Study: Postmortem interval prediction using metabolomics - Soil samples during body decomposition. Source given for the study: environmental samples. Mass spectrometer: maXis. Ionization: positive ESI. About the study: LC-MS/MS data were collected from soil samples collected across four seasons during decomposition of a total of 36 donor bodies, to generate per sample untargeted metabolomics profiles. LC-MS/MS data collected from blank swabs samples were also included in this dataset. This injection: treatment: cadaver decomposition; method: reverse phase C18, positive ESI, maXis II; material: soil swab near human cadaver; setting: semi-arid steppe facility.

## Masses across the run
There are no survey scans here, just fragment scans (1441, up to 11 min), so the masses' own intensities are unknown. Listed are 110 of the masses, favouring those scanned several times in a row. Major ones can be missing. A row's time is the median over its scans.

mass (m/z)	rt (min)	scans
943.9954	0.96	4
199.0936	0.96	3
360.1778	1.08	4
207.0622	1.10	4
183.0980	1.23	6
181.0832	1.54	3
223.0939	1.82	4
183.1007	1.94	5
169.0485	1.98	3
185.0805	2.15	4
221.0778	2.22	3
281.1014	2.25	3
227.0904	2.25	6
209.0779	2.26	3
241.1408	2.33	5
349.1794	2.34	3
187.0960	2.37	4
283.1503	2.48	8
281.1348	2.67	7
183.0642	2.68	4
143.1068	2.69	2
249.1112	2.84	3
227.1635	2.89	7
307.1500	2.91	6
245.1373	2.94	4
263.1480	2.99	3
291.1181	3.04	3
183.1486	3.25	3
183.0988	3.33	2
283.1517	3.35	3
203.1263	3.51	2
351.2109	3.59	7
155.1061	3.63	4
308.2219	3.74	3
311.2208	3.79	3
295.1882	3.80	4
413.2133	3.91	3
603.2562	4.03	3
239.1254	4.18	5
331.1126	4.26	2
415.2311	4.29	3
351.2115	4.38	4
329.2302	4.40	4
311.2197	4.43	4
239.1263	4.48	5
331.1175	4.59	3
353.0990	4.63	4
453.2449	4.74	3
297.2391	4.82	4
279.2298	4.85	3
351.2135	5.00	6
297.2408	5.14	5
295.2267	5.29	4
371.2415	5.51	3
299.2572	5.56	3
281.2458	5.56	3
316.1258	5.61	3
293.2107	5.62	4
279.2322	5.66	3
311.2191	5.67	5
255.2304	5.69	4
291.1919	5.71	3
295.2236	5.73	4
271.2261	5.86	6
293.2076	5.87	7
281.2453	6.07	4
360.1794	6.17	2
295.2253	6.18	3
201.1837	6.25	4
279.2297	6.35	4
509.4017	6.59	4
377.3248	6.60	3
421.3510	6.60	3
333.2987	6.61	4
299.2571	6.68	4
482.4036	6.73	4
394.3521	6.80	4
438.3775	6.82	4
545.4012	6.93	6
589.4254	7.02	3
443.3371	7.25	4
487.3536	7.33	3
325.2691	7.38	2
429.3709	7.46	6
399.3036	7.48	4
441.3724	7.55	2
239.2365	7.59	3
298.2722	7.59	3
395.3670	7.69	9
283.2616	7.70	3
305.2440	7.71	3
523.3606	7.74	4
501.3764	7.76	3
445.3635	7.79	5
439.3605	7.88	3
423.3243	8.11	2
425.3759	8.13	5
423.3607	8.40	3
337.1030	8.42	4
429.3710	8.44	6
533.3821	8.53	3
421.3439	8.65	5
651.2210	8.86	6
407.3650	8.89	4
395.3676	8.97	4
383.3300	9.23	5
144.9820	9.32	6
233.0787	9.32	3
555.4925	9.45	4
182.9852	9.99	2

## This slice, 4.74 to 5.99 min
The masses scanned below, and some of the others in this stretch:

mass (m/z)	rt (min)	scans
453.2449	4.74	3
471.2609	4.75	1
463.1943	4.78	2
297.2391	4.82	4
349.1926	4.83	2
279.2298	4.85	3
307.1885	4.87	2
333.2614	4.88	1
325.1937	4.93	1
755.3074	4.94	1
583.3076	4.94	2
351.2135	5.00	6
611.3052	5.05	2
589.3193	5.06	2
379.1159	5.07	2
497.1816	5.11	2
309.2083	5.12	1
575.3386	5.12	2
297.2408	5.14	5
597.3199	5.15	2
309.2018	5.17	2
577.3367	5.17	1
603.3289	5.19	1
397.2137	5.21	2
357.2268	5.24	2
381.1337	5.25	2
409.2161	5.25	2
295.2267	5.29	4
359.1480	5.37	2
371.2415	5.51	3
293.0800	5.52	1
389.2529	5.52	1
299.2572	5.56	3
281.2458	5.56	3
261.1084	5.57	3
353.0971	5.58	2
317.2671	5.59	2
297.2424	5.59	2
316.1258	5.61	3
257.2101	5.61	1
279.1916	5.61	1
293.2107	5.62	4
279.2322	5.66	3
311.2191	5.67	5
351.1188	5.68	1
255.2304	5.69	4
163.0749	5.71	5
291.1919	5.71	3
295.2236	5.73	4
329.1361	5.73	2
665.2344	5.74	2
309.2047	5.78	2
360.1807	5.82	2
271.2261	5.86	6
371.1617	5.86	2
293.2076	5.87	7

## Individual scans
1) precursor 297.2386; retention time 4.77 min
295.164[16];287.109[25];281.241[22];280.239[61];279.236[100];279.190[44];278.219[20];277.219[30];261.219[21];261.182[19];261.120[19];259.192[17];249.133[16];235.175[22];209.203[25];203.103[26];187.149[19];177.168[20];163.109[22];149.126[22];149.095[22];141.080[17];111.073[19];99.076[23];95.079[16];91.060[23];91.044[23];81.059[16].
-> Best ion formula, uncertain: C18H33O3+. A better scan would help confirm this. Some main peaks are unassigned, so the spectrum may be mixed.

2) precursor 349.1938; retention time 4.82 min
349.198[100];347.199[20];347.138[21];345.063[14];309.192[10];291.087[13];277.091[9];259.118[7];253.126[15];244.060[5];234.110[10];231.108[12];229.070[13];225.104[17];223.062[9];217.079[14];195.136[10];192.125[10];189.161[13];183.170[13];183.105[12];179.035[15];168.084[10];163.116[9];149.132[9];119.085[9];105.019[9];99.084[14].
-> Best ion formula, uncertain: C18H30NaO5+. Another ion of the same compound would help confirm this. Some main peaks are unassigned, so the spectrum may be mixed.

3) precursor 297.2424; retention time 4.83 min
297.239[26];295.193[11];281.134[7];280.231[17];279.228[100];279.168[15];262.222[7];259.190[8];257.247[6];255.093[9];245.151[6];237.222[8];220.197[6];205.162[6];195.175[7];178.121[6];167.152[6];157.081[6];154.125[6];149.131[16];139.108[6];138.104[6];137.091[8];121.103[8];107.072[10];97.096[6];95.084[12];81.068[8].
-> Best ion formula, uncertain: C18H33O3+.

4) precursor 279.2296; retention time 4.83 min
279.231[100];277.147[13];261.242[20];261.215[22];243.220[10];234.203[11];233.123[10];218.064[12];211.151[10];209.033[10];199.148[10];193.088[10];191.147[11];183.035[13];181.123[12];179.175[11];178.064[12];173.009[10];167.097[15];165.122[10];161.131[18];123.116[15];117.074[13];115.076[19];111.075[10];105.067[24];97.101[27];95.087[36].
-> Composition C18H31O2+; not identified further. A better scan would help confirm this.

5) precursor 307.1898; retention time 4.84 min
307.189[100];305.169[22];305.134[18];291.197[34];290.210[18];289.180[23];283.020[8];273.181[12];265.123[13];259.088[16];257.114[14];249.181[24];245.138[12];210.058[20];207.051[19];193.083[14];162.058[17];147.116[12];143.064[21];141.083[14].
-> Best ion formula, uncertain: C18H27O4+. A better scan would help confirm this.

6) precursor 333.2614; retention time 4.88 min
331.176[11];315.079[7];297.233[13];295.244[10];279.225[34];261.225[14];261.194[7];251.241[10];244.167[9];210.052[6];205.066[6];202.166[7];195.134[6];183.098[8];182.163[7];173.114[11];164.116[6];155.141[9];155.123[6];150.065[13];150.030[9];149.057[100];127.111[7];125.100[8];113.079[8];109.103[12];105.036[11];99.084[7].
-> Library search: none. No formula scored well. Low-mass fragments fit 109.103 C8H13+.

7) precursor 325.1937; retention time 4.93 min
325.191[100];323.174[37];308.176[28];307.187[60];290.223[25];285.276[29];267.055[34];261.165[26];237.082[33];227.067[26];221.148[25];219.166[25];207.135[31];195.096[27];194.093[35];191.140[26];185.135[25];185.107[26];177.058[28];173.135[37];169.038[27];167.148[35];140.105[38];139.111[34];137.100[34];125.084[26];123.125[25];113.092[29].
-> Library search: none. Ranked ion formulas (unconfirmed): C17H29N2O2S+ 0.15.

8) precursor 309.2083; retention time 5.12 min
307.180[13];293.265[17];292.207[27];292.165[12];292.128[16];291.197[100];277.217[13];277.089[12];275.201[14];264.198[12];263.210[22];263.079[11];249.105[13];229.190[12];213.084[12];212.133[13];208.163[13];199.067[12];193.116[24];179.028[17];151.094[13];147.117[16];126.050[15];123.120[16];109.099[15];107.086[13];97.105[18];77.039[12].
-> Best ion formula, uncertain: C18H29O4+. A better scan would help confirm this. Some main peaks are unassigned, so the spectrum may be mixed.

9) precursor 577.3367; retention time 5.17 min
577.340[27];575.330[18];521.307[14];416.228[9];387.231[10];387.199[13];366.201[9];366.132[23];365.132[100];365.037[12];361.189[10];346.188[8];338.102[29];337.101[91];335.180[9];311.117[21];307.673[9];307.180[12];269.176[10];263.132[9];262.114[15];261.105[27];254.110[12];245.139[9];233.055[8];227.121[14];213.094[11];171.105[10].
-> Best ion formula, uncertain: C29H51O11+. What was isolated is the M+2 isotope of that ion.

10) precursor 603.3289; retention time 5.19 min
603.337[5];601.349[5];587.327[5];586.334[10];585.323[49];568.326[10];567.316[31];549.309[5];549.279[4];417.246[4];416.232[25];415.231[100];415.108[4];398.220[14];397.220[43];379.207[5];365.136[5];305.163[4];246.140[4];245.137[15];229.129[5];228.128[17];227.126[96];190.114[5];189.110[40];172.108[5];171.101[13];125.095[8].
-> Best ion formula, uncertain: C30H51O12+.
Peak assignments: 125.095 = C8H13O+ | 171.101 = C9H15O3+ | 189.110 = C9H17O4+ | 227.126 = C12H19O4+ | 245.137 = C12H21O5+ | 379.207 = C21H31O6+ | 397.220 = C21H33O7+ | 415.231 = C21H35O8+ | 417.246 = C21H37O8+ | 549.309 = C30H45O9+ (3 H2O lost) | 567.316 = C30H47O10+ (2 H2O lost) | 585.323 = C30H49O11+ (H2O lost) | 603.337 = C30H51O12+ precursor

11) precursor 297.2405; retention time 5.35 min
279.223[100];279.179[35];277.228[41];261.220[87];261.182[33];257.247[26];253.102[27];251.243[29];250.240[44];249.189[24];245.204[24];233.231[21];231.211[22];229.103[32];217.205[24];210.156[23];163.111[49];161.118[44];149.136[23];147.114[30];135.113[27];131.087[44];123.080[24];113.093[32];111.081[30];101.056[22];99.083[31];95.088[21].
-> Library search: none. No formula scored well. Precursor loses 2 H2O to 261.220.

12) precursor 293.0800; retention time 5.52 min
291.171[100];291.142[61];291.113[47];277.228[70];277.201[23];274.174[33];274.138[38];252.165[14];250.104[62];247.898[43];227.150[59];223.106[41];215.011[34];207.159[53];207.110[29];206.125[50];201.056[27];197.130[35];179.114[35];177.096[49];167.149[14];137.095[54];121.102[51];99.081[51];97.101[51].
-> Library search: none. No formula scored well. Low-mass fragments fit 121.102 C9H13+, 97.101 C7H13+.

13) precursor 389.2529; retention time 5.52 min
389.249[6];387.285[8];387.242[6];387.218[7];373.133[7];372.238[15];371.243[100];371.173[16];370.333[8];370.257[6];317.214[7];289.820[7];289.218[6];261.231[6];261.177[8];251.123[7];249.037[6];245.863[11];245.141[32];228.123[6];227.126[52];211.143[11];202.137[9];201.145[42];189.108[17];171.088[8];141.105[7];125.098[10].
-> Best ion formula, uncertain: C20H37O7+.
Peak assignments: 227.126 = C12H19O4+ | 245.141 = C12H21O5+ | 289.218 = C19H29O2+ | 317.214 = C20H29O3+ | 371.243 = C20H35O6+ (H2O lost) | 389.249 = C20H37O7+ precursor

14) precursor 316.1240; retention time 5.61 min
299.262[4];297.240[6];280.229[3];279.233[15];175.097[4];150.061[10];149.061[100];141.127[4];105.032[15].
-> Best ion formula, uncertain: C18H19O5+. What was isolated is the M+1 isotope of that ion.

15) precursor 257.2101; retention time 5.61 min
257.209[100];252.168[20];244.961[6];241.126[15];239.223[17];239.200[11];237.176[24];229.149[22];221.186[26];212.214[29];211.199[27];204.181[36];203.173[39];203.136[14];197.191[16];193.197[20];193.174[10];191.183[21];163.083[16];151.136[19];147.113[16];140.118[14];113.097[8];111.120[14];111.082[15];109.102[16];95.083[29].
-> Best ion formula, uncertain: C15H29O3+.

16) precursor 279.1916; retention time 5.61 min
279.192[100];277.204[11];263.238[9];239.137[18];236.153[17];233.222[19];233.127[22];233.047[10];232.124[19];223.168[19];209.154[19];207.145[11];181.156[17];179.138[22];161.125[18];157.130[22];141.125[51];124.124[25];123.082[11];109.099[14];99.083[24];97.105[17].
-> Best ion formula, uncertain: C15H28NaO3+. Another ion of the same compound would help confirm this.

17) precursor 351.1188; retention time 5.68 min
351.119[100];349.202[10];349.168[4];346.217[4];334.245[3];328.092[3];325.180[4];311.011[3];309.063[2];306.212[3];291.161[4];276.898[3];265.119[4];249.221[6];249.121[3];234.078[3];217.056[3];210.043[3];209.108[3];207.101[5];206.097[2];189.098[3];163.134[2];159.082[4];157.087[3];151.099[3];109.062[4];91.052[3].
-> Composition C19H20NaO5+; not identified further. Another ion of the same compound would help confirm this.

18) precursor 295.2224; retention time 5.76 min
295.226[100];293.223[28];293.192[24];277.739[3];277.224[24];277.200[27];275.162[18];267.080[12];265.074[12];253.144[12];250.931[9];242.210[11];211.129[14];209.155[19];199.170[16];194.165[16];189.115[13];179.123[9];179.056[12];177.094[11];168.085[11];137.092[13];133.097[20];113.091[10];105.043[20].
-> Best ion formula, uncertain: C18H31O3+. A better scan would help confirm this. Some main peaks are unassigned, so the spectrum may be mixed.

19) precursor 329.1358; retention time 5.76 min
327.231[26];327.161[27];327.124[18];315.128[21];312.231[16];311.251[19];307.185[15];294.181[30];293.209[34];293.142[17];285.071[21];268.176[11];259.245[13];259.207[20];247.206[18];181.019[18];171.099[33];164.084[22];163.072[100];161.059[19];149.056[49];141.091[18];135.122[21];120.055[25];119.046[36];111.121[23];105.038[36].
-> Best ion formula, uncertain: C19H21O5+. A better scan would help confirm this. Some main peaks are unassigned, so the spectrum may be mixed.

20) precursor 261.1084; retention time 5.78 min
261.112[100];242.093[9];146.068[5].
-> C13H18NaO4+; most likely C13H18O4 as [M+Na]+. No structure assigned. Another ion of the same compound would help confirm this.

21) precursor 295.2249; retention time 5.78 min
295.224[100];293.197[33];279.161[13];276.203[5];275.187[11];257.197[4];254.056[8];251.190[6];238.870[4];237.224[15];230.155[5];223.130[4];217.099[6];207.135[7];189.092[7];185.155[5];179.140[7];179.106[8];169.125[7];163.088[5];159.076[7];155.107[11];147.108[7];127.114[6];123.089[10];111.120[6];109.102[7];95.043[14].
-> Best ion formula, uncertain: C18H31O3+. A better scan would help confirm this.

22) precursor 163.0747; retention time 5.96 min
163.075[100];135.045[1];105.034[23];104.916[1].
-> C10H11O2+; most likely C10H10O2 as [M+H]+. No structure assigned.
Chance of each structure for C10H10O2 [M+H]+: 35% Allyl benzoate, C=CCOC(=O)c1ccccc1 | 10% Benzoylacetone, CC(=O)CC(=O)c1ccccc1 | 6% 1-(7-methoxycyclohepta-1,3,4,6-tetraen-1-yl)ethanone, COC1=CC=C=CC=C1C(C)=O | 49% not listed
Peak assignments: 105.034 = C7H5O+ (C3H6O lost) | 163.075 = C10H11O2+ precursor

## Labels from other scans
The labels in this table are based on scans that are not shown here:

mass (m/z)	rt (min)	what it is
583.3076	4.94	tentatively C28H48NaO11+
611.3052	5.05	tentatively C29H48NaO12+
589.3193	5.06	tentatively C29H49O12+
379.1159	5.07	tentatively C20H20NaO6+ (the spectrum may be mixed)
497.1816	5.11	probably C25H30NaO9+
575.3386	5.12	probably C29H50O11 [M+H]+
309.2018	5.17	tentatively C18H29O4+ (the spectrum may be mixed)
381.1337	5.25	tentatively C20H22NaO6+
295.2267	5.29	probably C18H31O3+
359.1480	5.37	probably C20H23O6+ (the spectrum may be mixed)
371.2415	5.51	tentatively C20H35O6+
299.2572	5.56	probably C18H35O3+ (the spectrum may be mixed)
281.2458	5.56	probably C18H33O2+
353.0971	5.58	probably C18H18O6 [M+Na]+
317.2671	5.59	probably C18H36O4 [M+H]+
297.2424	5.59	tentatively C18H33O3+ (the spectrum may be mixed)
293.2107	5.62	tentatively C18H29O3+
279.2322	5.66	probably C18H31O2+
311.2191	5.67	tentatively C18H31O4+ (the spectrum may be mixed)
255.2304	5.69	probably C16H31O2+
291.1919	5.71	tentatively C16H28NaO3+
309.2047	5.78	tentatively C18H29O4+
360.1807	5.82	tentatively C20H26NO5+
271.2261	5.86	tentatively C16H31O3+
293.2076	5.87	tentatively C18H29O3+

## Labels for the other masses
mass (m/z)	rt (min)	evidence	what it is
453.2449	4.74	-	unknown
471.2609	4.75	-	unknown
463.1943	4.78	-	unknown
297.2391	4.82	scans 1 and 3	tentatively C18H33O3+ (the spectrum may be mixed)
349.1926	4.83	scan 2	tentatively C18H30NaO5+ (the spectrum may be mixed)
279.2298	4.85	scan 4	probably C18H31O2+
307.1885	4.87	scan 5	tentatively C18H27O4+
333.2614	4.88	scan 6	unknown
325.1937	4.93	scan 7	unknown
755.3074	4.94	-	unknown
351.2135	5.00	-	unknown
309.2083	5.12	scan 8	tentatively C18H29O4+ (the spectrum may be mixed)
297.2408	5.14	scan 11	unknown
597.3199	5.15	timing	probably [M+Na]+ of the molecule that gives 575.3386 (C29H50O11)
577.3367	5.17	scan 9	perhaps an isotope peak of C29H51O11+
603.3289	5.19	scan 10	tentatively C30H51O12+
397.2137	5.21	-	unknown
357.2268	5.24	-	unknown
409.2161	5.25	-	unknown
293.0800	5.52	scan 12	unknown
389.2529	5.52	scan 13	tentatively C20H37O7+
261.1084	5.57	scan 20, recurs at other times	probably C13H18O4 [M+Na]+ (perhaps background, or a peak's tail)
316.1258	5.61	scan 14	perhaps an isotope peak of C18H19O5+
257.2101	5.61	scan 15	tentatively C15H29O3+
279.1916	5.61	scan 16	tentatively C15H28NaO3+
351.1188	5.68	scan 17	probably C19H20NaO5+
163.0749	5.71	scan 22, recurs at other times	probably C10H10O2 [M+H]+ (perhaps background, or a peak's tail)
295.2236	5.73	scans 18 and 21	tentatively C18H31O3+ (the spectrum may be mixed)
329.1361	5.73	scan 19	tentatively C19H21O5+ (the spectrum may be mixed)
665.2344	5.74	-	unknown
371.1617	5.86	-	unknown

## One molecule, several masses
- At 5.12 min, 2 masses probably come from one molecule, C29H50O11: 575.3386 [M+H]+ and 597.3199 [M+Na]+.